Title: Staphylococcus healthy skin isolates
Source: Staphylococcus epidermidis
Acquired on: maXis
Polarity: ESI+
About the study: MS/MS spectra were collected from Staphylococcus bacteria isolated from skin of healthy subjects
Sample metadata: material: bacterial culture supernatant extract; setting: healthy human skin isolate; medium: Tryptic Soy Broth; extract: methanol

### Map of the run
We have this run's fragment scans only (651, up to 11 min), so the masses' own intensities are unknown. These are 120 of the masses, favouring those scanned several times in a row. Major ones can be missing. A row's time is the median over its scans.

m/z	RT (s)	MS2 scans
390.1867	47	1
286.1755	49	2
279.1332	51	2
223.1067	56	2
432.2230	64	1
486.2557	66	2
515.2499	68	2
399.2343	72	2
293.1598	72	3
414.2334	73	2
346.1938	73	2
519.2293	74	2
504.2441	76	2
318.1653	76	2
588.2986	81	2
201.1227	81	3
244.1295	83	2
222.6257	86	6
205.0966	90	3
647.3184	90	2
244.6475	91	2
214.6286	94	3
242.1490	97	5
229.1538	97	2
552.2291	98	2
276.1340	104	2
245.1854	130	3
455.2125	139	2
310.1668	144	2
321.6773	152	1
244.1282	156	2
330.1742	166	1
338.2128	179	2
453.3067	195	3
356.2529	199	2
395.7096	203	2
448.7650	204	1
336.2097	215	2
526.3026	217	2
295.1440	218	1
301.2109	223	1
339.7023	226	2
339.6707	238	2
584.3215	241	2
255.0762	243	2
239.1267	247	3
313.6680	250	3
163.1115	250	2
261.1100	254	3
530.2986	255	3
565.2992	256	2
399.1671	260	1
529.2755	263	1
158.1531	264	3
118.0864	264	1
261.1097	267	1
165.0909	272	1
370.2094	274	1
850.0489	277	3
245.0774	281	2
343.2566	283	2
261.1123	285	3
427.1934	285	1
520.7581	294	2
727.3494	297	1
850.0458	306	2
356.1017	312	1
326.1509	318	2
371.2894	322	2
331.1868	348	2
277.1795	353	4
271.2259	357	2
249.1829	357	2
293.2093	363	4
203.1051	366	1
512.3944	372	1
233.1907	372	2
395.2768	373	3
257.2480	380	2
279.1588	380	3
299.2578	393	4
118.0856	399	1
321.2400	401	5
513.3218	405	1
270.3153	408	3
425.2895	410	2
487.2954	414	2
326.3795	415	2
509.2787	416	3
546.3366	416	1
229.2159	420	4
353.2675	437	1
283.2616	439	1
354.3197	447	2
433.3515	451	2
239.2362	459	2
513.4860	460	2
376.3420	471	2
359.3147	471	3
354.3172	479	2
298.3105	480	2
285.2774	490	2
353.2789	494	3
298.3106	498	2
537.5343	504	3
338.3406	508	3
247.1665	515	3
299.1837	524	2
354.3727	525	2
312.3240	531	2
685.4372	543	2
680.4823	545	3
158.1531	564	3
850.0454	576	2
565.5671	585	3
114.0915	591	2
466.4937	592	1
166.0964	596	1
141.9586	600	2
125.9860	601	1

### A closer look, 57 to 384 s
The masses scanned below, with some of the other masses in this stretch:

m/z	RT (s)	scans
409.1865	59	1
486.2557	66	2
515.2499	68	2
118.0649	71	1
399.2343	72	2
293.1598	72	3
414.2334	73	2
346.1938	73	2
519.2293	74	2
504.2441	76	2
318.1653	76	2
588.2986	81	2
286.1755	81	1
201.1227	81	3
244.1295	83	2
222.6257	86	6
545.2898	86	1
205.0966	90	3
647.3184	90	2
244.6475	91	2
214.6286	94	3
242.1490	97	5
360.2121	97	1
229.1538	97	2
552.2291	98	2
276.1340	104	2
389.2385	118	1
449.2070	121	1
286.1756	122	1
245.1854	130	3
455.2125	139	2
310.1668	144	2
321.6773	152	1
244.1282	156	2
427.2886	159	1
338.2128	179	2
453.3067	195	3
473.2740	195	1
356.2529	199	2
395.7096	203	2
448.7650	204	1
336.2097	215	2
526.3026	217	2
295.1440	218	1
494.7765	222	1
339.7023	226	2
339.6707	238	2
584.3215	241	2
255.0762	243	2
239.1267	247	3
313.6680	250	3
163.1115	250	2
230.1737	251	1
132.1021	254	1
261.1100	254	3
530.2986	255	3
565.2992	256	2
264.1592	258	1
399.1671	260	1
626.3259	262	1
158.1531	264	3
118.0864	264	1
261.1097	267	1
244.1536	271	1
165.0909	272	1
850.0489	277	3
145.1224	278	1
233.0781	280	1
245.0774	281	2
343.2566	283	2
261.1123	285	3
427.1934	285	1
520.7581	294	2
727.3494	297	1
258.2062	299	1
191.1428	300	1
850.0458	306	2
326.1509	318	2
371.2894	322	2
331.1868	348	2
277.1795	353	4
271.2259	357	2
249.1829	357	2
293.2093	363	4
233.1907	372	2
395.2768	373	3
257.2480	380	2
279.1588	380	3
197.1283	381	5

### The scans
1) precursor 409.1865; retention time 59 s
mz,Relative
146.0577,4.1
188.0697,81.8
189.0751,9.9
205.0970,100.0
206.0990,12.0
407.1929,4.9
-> The ion is C22H25N4O4+.
Assigned peaks:
  m/z 188.0697 C11H10NO2+
  m/z 205.0970 C11H13N2O2+

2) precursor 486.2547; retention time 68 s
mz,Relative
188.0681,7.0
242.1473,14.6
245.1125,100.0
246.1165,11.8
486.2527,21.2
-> The ion is C21H36N5O8+.
Assigned peaks:
  m/z 245.1125 C10H17N2O5+
  m/z 486.2527 precursor

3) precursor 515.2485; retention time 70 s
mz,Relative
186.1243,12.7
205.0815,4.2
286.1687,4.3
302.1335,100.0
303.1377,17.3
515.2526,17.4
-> Likely formula C21H34N6O9 ([M+H]+, ion C21H35N6O9+).
Assigned peaks:
  m/z 186.1243 C8H16N3O2+
Structure candidates for C21H34N6O9 [M+H]+, most likely first:
  CC(C)C(NC(=O)C(N)CC(N)=O)C(=O)N1CCCC1C(=O)NCC(=O)NC(CCC(=O)O)C(=O)O (in silico): 13%
  none of these: 87%

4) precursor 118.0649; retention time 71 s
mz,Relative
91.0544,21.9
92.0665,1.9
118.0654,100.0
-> The ion is C8H8N+.
Assigned peaks:
  m/z 91.0544 C7H7+
  m/z 118.0654 precursor

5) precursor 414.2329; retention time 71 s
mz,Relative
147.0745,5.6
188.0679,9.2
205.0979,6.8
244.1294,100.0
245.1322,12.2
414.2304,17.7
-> Likely formula C18H31N5O6 ([M+H]+, ion C18H32N5O6+).
Assigned peaks:
  m/z 205.0979 C11H13N2O2+
  m/z 244.1294 C10H18N3O4+
  m/z 414.2304 precursor
Structure candidates for C18H31N5O6 [M+H]+, most likely first:
  CC(N)C(=O)NC(C(=O)N1CCCC1C(=O)NC(CCC(N)=O)C(=O)O)C(C)C (in silico): 6%
  CCC(C)C(NC(=O)CN)C(=O)N1CCCC1C(=O)NC(CCC(N)=O)C(=O)O (in silico): 6%
  CC(C)CC(NC(=O)CN)C(=O)N1CCCC1C(=O)NC(CCC(N)=O)C(=O)O (in silico): 4%
  none of these: 84%

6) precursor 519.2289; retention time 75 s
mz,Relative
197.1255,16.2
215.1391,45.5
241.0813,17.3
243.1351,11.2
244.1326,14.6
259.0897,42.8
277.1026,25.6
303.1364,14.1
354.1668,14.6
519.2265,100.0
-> Likely formula C21H34N4O11 ([M+H]+, ion C21H35N4O11+).
Assigned peaks:
  m/z 197.1255 C5H17N4O4+
  m/z 215.1391 C10H19N2O3+
  m/z 241.0813 C10H13N2O5+
  m/z 244.1326 C15H18NO2+
  m/z 277.1026 C10H17N2O7+
  m/z 303.1364 C9H23N2O9+
  m/z 354.1668 C16H24N3O6+
  m/z 519.2265 precursor

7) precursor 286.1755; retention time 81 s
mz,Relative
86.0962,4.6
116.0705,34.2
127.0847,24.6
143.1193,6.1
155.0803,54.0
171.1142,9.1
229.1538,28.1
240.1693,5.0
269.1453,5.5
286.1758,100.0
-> Likely formula C13H23N3O4 ([M+H]+, ion C13H24N3O4+).
Assigned peaks:
  m/z 86.0962 C5H12N+
  m/z 116.0705 C5H10NO2+
  m/z 127.0847 C6H11N2O+
  m/z 143.1193 C7H15N2O+
  m/z 155.0803 C7H11N2O2+
  m/z 171.1142 C8H15N2O2+
  m/z 229.1538 C11H21N2O3+
  m/z 240.1693 C12H22N3O2+
  m/z 286.1758 precursor
Structure candidates for C13H23N3O4 [M+H]+, most likely first:
  Gly-Pro-Ile, CCC(C)C(NC(=O)C1CCCN1C(=O)CN)C(=O)O: 20%
  Gly-Pro-Leu, CC(C)CC(NC(=O)C1CCCN1C(=O)CN)C(=O)O: 17%
  none of these: 63%

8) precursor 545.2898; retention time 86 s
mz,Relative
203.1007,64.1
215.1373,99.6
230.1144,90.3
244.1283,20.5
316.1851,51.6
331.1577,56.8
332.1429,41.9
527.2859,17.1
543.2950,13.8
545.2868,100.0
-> Likely formula C23H40N6O9 ([M+H]+, ion C23H41N6O9+).
Assigned peaks:
  m/z 230.1144 C9H16N3O4+
  m/z 244.1283 C10H18N3O4+
  m/z 527.2859 C23H39N6O8+
  m/z 545.2868 precursor
Structure candidates for C23H40N6O9 [M+H]+, most likely first:
  CC(C)C(NC(=O)C1CCCN1C(=O)C(NC(=O)C(CCC(N)=O)NC(=O)C(N)C(C)O)C(C)O)C(=O)O (in silico): 11%
  CCC(C)C(N)C(=O)NC(C(=O)NC(C(=O)NC(CC(N)=O)C(=O)N1CCCC1C(=O)O)C(C)O)C(C)O: 9%
  none of these: 80%

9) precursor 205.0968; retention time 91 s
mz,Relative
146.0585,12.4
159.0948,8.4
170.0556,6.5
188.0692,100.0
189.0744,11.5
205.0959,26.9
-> Putatively Tryptophan (C11H12N2O2, [M+H]+): NC(Cc1c[nH]c2ccccc12)C(=O)O The spectrum does not separate it from O=C(O)CNCc1c[nH]c2ccccc12.
Assigned peaks:
  m/z 146.0585 C9H8NO+
  m/z 188.0692 C11H10NO2+
  m/z 205.0959 precursor

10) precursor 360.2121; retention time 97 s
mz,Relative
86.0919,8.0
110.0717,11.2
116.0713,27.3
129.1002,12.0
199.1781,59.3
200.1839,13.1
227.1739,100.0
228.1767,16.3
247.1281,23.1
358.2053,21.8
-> Likely formula C16H29N3O6 ([M+H]+, ion C16H30N3O6+).
Assigned peaks:
  m/z 110.0717 C5H8N3+
  m/z 116.0713 C5H10NO2+
  m/z 129.1002 C6H13N2O+
  m/z 199.1781 C11H23N2O+
  m/z 227.1739 C12H23N2O2+
  m/z 247.1281 C10H19N2O5+
Structure candidates for C16H29N3O6 [M+H]+, most likely first:
  Leu-Leu-Asp, CC(C)CC(N)C(=O)NC(CC(C)C)C(=O)NC(CC(=O)O)C(=O)O: 11%
  Ile-Ile-Asp, CCC(C)C(N)C(=O)NC(C(=O)NC(CC(=O)O)C(=O)O)C(C)CC: 10%
  Leu-Ile-Asp, CCC(C)C(NC(=O)C(N)CC(C)C)C(=O)NC(CC(=O)O)C(=O)O: 10%
  Ile-Leu-Asp, CCC(C)C(N)C(=O)NC(CC(C)C)C(=O)NC(CC(=O)O)C(=O)O: 10%
  none of these: 59%

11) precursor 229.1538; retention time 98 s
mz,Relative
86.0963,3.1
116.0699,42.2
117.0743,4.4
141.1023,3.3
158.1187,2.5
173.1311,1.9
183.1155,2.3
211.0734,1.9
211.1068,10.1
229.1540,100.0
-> The ion is C11H21N2O3+. Likely class: Carboxylic acids and derivatives. Possibly formed in the source.
Assigned peaks:
  m/z 86.0963 C5H12N+
  m/z 116.0699 C5H10NO2+
  m/z 141.1023 C7H13N2O+
  m/z 158.1187 C8H16NO2+
  m/z 229.1540 precursor

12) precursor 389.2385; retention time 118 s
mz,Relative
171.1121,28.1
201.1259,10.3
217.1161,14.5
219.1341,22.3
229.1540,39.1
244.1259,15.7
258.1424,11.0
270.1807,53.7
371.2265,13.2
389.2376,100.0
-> Likely formula C17H32N4O6 ([M+H]+, ion C17H33N4O6+).
Assigned peaks:
  m/z 171.1121 C8H15N2O2+
  m/z 201.1259 C14H17O+
  m/z 217.1161 C9H17N2O4+
  m/z 219.1341 C9H19N2O4+
  m/z 229.1540 C11H21N2O3+
  m/z 258.1424 C11H20N3O4+
  m/z 270.1807 C13H24N3O3+
  m/z 371.2265 C17H31N4O5+
  m/z 389.2376 precursor
Structure candidates for C17H32N4O6 [M+H]+, most likely first:
  CC(N)C(=O)NC(C(=O)NC(C(=O)NC(C(=O)O)C(C)O)C(C)C)C(C)C: 6%
  CC(C)CC(N)C(=O)NCC(=O)NC(C(=O)NC(C(=O)O)C(C)O)C(C)C (in silico): 4%
  none of these: 90%

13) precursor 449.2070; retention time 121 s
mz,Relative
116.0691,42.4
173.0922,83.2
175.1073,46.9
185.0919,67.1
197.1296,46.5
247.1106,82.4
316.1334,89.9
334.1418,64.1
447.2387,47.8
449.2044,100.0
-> Likely formula C18H32N4O7S ([M+H]+, ion C18H33N4O7S+).
Assigned peaks:
  m/z 173.0922 C7H13N2O3+
  m/z 175.1073 C7H15N2O3+
  m/z 185.0919 C8H13N2O3+
  m/z 197.1296 C10H17N2O2+
  m/z 247.1106 C10H19N2O3S+
  m/z 316.1334 C13H22N3O4S+
  m/z 449.2044 precursor
Structure candidates for C18H32N4O7S [M+H]+, most likely first:
  CSCCC(NC(=O)C(NC(=O)C(N)C(C)O)C(C)O)C(=O)N1CCCC1C(=O)O: 43%
  none of these: 57%

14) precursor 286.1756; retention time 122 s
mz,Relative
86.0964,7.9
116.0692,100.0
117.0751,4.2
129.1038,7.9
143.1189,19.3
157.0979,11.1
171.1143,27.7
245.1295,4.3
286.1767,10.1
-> Likely formula C13H23N3O4 ([M+H]+, ion C13H24N3O4+).
Assigned peaks:
  m/z 86.0964 C5H12N+
  m/z 116.0692 C5H10NO2+
  m/z 129.1038 C6H13N2O+
  m/z 143.1189 C7H15N2O+
  m/z 157.0979 C7H13N2O2+
  m/z 171.1143 C8H15N2O2+
  m/z 286.1767 precursor
Structure candidates for C13H23N3O4 [M+H]+, most likely first:
  Ala-Val-Pro, CC(N)C(=O)NC(C(=O)N1CCCC1C(=O)O)C(C)C: 5%
  CC(C)CC(N)C(=O)NCC(=O)N1CCCC1C(=O)O: 5%
  Gly-Leu-Pro, CC(C)CC(NC(=O)CN)C(=O)N1CCCC1C(=O)O: 4%
  none of these: 86%

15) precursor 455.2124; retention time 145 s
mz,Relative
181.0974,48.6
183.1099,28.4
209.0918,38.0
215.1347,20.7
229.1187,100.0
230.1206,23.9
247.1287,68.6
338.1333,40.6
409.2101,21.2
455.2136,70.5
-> The ion is C20H31N4O8+.
Assigned peaks:
  m/z 181.0974 C9H13N2O2+
  m/z 183.1099 C4H15N4O4+
  m/z 209.0918 C10H13N2O3+
  m/z 229.1187 C10H17N2O4+
  m/z 247.1287 C10H19N2O5+
  m/z 338.1333 C15H20N3O6+
  m/z 409.2101 C19H29N4O6+
  m/z 455.2136 precursor

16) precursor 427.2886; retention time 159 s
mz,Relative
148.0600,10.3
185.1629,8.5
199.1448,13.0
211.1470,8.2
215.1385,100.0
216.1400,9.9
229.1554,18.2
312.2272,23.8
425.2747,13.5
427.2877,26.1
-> Likely formula C21H38N4O5 ([M+H]+, ion C21H39N4O5+).
Assigned peaks:
  m/z 148.0600 C5H10NO4+
  m/z 185.1629 C10H21N2O+
  m/z 199.1448 C10H19N2O2+
  m/z 211.1470 C16H19+
  m/z 215.1385 C10H19N2O3+
  m/z 229.1554 C11H21N2O3+
  m/z 312.2272 C16H30N3O3+
  m/z 427.2877 precursor

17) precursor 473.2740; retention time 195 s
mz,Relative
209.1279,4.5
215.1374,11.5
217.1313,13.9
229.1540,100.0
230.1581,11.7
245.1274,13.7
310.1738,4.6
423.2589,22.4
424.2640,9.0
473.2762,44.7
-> Likely formula C25H36N4O5 ([M+H]+, ion C25H37N4O5+). Likely class: Polypeptides.
Assigned peaks:
  m/z 209.1279 C11H17N2O2+
  m/z 215.1374 C10H19N2O3+
  m/z 229.1540 C11H21N2O3+
  m/z 245.1274 C14H17N2O2+
  m/z 310.1738 C15H24N3O4+
  m/z 423.2589 C21H35N4O5+
Structure candidates for C25H36N4O5 [M+H]+, most likely first:
  CCC(C)C(NC(=O)C1CCCN1C(=O)C(Cc1ccccc1)NC(=O)C1CCCN1)C(=O)O (in silico): 6%
  CC(C)CC(NC(=O)C1CCCN1C(=O)C(Cc1ccccc1)NC(=O)C1CCCN1)C(=O)O (in silico): 3%
  CCC(C)C(NC(=O)C1CCCN1C(=O)C1CCCN1C(=O)C(N)Cc1ccccc1)C(=O)O (in silico): 3%
  none of these: 88%

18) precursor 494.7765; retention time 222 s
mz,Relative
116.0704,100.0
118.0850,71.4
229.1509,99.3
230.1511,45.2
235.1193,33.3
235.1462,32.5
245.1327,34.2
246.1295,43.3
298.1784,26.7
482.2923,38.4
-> Low-mass fragments fit 118.0850 C5H12NO2+, 116.0704 C5H10NO2+. Formula: undetermined. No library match.

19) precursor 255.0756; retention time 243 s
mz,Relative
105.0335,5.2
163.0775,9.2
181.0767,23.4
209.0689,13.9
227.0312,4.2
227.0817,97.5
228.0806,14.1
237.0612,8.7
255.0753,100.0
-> Likely formula C14H10N2O3 ([M+H]+, ion C14H11N2O3+).
Assigned peaks:
  m/z 105.0335 C7H5O+
  m/z 181.0767 C12H9N2+
  m/z 209.0689 C13H9N2O+
  m/z 227.0817 C13H11N2O2+
  m/z 255.0753 precursor
Structure candidates for C14H10N2O3 [M+H]+, most likely first:
  9H-Pyrido(3,4-b)indole-3-carboxylic acid, 1-acetyl-, CC(=O)c1nc(C(=O)O)cc2c1[nH]c1ccccc12: 15%
  O=C(O)c1cc2c([nH]c3ccccc32)c(C=CO)n1 (in silico): 10%
  none of these: 75%

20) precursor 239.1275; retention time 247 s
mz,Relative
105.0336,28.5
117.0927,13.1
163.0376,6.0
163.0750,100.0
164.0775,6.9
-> Likely formula C13H18O4 ([M+H]+, ion C13H19O4+). Likely class: Benzene and substituted derivatives.
Assigned peaks:
  m/z 105.0336 C7H5O+
  m/z 117.0927 C6H13O2+
  m/z 163.0750 C10H11O2+

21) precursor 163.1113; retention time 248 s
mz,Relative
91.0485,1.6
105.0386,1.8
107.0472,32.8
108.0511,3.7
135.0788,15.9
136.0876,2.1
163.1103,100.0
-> The ion is C11H15O+.
Assigned peaks:
  m/z 107.0472 C7H7O+
  m/z 135.0788 C9H11O+
  m/z 163.1103 precursor
Structure candidates for C11H16O2 [M+H-H2O]+, most likely first:
  1-(4-ethoxyphenyl)propan-1-ol, CCOc1ccc(C(O)CC)cc1: 18%
  none of these: 82%

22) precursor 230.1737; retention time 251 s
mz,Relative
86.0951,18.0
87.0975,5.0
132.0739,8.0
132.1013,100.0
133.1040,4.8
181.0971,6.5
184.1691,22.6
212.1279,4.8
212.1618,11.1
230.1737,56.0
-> Likely formula C12H23NO3 ([M+H]+, ion C12H24NO3+).
Assigned peaks:
  m/z 86.0951 C5H12N+
  m/z 132.1013 C6H14NO2+
  m/z 184.1691 C11H22NO+
  m/z 212.1618 C12H22NO2+
  m/z 230.1737 precursor

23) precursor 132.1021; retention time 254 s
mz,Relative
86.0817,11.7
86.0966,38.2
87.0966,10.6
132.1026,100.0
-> Likely formula C6H13NO2 ([M+H]+, ion C6H14NO2+).
Assigned peaks:
  m/z 86.0966 C5H12N+
  m/z 132.1026 precursor

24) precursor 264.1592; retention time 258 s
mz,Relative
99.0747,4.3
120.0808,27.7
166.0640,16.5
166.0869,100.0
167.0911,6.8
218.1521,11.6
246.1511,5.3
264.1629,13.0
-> C15H21NO3, [M+H]+: Phe-C6:0 or an isomer (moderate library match). CCCCCC(=O)NC(Cc1ccccc1)C(=O)O.
Assigned peaks:
  m/z 120.0808 C8H10N+
  m/z 166.0869 C9H12NO2+
  m/z 218.1521 C14H20NO+

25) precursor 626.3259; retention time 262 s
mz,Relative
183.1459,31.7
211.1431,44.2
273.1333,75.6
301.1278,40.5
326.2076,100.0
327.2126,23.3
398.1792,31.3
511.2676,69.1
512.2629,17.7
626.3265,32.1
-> Likely formula C31H43N7O7 ([M+H]+, ion C31H44N7O7+).
Assigned peaks:
  m/z 211.1431 C11H19N2O2+
  m/z 626.3265 precursor

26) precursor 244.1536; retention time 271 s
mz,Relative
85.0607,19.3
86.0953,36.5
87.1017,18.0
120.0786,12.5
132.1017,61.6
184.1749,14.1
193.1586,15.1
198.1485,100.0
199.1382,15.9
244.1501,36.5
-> The ion is C12H22NO4+.
Assigned peaks:
  m/z 86.0953 C5H12N+
  m/z 132.1017 C6H14NO2+
  m/z 198.1485 C11H20NO2+

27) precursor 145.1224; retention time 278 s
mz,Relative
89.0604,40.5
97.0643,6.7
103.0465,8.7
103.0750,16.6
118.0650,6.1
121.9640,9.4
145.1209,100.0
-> Likely formula C8H16O2 ([M+H]+, ion C8H17O2+).
Assigned peaks:
  m/z 97.0643 C6H9O+
  m/z 103.0750 C5H11O2+
  m/z 145.1209 precursor
Structure candidates for C8H16O2 [M+H]+, most likely first:
  octanoate, CCCCCCCC(=O)O: 44%
  Methyl heptanoate, CCCCCCC(=O)OC: 21%
  6-Methylheptanoic acid, CC(C)CCCCC(=O)O: 5%
  2-Methylheptanoic acid, CCCCCC(C)C(=O)O: 5%
  Valproic acid, CCCC(CCC)C(=O)O: 3%
  none of these: 22%

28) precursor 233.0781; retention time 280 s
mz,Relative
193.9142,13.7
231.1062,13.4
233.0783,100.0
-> Best ion formula, uncertain: C11H14NaO4+. Another ion of the same compound would help confirm this.

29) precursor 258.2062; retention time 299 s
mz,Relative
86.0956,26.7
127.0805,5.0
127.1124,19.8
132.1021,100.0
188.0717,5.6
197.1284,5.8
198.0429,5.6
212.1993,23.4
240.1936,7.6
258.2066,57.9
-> Likely formula C14H27NO3 ([M+H]+, ion C14H28NO3+).
Assigned peaks:
  m/z 86.0956 C5H12N+
  m/z 127.1124 C8H15O+
  m/z 132.1021 C6H14NO2+
  m/z 212.1993 C13H26NO+
  m/z 240.1936 C14H26NO2+
  m/z 258.2066 precursor
Structure candidates for C14H27NO3 [M+H]+, most likely first:
  Leu-C8:0, CCCCCCCC(=O)NC(CC(C)C)C(=O)O: 14%
  3-methyl-2-(octanoylamino)pentanoic acid, CCCCCCCC(=O)NC(C(=O)O)C(C)CC (in silico): 6%
  none of these: 80%

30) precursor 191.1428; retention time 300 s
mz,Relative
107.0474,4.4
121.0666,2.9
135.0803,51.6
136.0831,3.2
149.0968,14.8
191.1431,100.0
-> The ion is C13H19O+.
Assigned peaks:
  m/z 107.0474 C7H7O+
  m/z 135.0803 C9H11O+
  m/z 149.0968 C10H13O+
  m/z 191.1431 precursor

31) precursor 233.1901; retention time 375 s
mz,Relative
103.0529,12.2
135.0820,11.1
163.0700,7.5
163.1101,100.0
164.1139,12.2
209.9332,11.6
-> The ion is C16H25O+. A better scan would help confirm this.
Assigned peaks:
  m/z 103.0529 C8H7+
  m/z 135.0820 C9H11O+
  m/z 163.1101 C11H15O+

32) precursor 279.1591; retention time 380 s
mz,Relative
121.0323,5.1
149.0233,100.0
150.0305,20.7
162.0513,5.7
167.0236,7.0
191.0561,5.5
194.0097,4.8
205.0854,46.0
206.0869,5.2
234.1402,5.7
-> Likely formula C16H22O4 ([M+H]+, ion C16H23O4+). Likely class: Benzene and substituted derivatives. A better scan would help confirm this.
Assigned peaks:
  m/z 149.0233 C8H5O3+
  m/z 205.0854 C12H13O3+
Structure candidates for C16H22O4 [M+H]+, most likely first:
  Diisobutyl phthalate, CC(C)COC(=O)c1ccccc1C(=O)OCC(C)C: 10%
  Octyl hydrogen phthalate, CCCCCCCCOC(=O)c1ccccc1C(=O)O: 6%
  Butyl isobutyl phthalate, CCCCOC(=O)c1ccccc1C(=O)OCC(C)C: 5%
  1-O-ethyl 2-O-(2-ethylbutyl) benzene-1,2-dicarboxylate, CCOC(=O)c1ccccc1C(=O)OCC(CC)CC (in silico): 5%
  Dibutyl phthalate, CCCCOC(=O)c1ccccc1C(=O)OCCCC: 5%
  none of these: 69%

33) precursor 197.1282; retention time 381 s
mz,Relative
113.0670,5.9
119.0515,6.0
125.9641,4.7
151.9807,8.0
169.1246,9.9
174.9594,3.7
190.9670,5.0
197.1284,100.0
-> Best ion formula, uncertain: C10H17N2O2+. A better scan would help confirm this.

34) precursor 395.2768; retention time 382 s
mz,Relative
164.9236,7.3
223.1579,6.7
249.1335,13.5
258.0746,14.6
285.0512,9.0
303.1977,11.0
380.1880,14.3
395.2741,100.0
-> Best ion formula, uncertain: C21H40NaO5+. Another ion of the same compound would help confirm this.

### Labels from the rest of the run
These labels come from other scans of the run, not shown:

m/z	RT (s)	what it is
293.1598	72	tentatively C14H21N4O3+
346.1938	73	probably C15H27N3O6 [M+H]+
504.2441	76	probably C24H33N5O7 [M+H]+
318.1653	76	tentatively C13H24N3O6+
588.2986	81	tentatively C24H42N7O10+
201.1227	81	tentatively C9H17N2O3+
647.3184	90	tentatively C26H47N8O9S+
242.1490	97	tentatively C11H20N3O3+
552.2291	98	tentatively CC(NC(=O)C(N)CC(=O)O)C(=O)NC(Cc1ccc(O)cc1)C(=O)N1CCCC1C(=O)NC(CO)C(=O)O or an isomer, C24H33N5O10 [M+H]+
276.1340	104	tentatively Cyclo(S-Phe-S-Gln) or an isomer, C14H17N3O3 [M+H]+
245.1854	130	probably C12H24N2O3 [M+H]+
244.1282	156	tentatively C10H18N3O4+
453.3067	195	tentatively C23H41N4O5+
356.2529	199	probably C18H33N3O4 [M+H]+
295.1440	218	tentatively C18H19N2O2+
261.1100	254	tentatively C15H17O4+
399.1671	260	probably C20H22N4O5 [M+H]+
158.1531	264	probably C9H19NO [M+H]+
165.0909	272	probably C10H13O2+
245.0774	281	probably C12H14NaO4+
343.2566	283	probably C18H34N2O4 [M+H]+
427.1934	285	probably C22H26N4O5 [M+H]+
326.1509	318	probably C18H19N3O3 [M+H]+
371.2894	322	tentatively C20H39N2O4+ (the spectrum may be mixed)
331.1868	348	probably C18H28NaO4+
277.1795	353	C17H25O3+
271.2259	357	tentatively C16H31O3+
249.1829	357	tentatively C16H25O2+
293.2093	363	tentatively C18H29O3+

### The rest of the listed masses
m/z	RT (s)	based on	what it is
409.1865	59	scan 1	C22H25N4O4+
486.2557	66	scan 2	C21H36N5O8+
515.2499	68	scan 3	probably C21H34N6O9 [M+H]+
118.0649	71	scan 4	C8H8N+
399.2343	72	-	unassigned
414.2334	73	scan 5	probably C18H31N5O6 [M+H]+
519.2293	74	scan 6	probably C21H34N4O11 [M+H]+
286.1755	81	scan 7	probably C13H23N3O4 [M+H]+
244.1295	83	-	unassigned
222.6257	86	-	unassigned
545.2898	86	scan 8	probably C23H40N6O9 [M+H]+
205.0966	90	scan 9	putatively Tryptophan or an isomer, C11H12N2O2 [M+H]+
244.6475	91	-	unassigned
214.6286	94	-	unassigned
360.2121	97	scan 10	probably C16H29N3O6 [M+H]+
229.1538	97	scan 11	C11H21N2O3+
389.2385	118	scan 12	probably C17H32N4O6 [M+H]+
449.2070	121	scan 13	probably C18H32N4O7S [M+H]+
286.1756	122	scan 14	probably C13H23N3O4 [M+H]+
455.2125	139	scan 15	C20H31N4O8+
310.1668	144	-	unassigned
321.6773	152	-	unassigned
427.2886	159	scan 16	probably C21H38N4O5 [M+H]+
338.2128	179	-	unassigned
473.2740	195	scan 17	probably C25H36N4O5 [M+H]+
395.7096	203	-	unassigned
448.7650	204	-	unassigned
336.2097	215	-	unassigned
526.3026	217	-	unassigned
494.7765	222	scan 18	unassigned
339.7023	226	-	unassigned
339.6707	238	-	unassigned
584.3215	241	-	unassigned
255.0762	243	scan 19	probably C14H10N2O3 [M+H]+
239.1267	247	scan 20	probably C13H18O4 [M+H]+
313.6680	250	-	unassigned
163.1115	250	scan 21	C11H15O+
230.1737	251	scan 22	probably C12H23NO3 [M+H]+
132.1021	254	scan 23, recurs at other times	probably C6H13NO2 [M+H]+ (perhaps background, or a peak's tail)
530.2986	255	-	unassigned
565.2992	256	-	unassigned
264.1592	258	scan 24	tentatively Phe-C6:0 or an isomer, C15H21NO3 [M+H]+
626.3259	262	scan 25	probably C31H43N7O7 [M+H]+
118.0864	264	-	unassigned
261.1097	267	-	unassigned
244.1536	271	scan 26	C12H22NO4+
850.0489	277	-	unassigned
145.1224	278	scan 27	probably C8H16O2 [M+H]+
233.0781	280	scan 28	tentatively C11H14NaO4+
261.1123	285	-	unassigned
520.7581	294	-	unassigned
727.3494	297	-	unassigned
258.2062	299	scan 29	probably C14H27NO3 [M+H]+
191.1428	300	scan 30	C13H19O+
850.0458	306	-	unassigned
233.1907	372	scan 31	probably C16H25O+
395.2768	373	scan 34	tentatively C21H40NaO5+
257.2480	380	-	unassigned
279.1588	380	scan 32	probably C16H22O4 [M+H]+
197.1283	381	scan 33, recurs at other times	tentatively C10H17N2O2+ (perhaps background, or a peak's tail)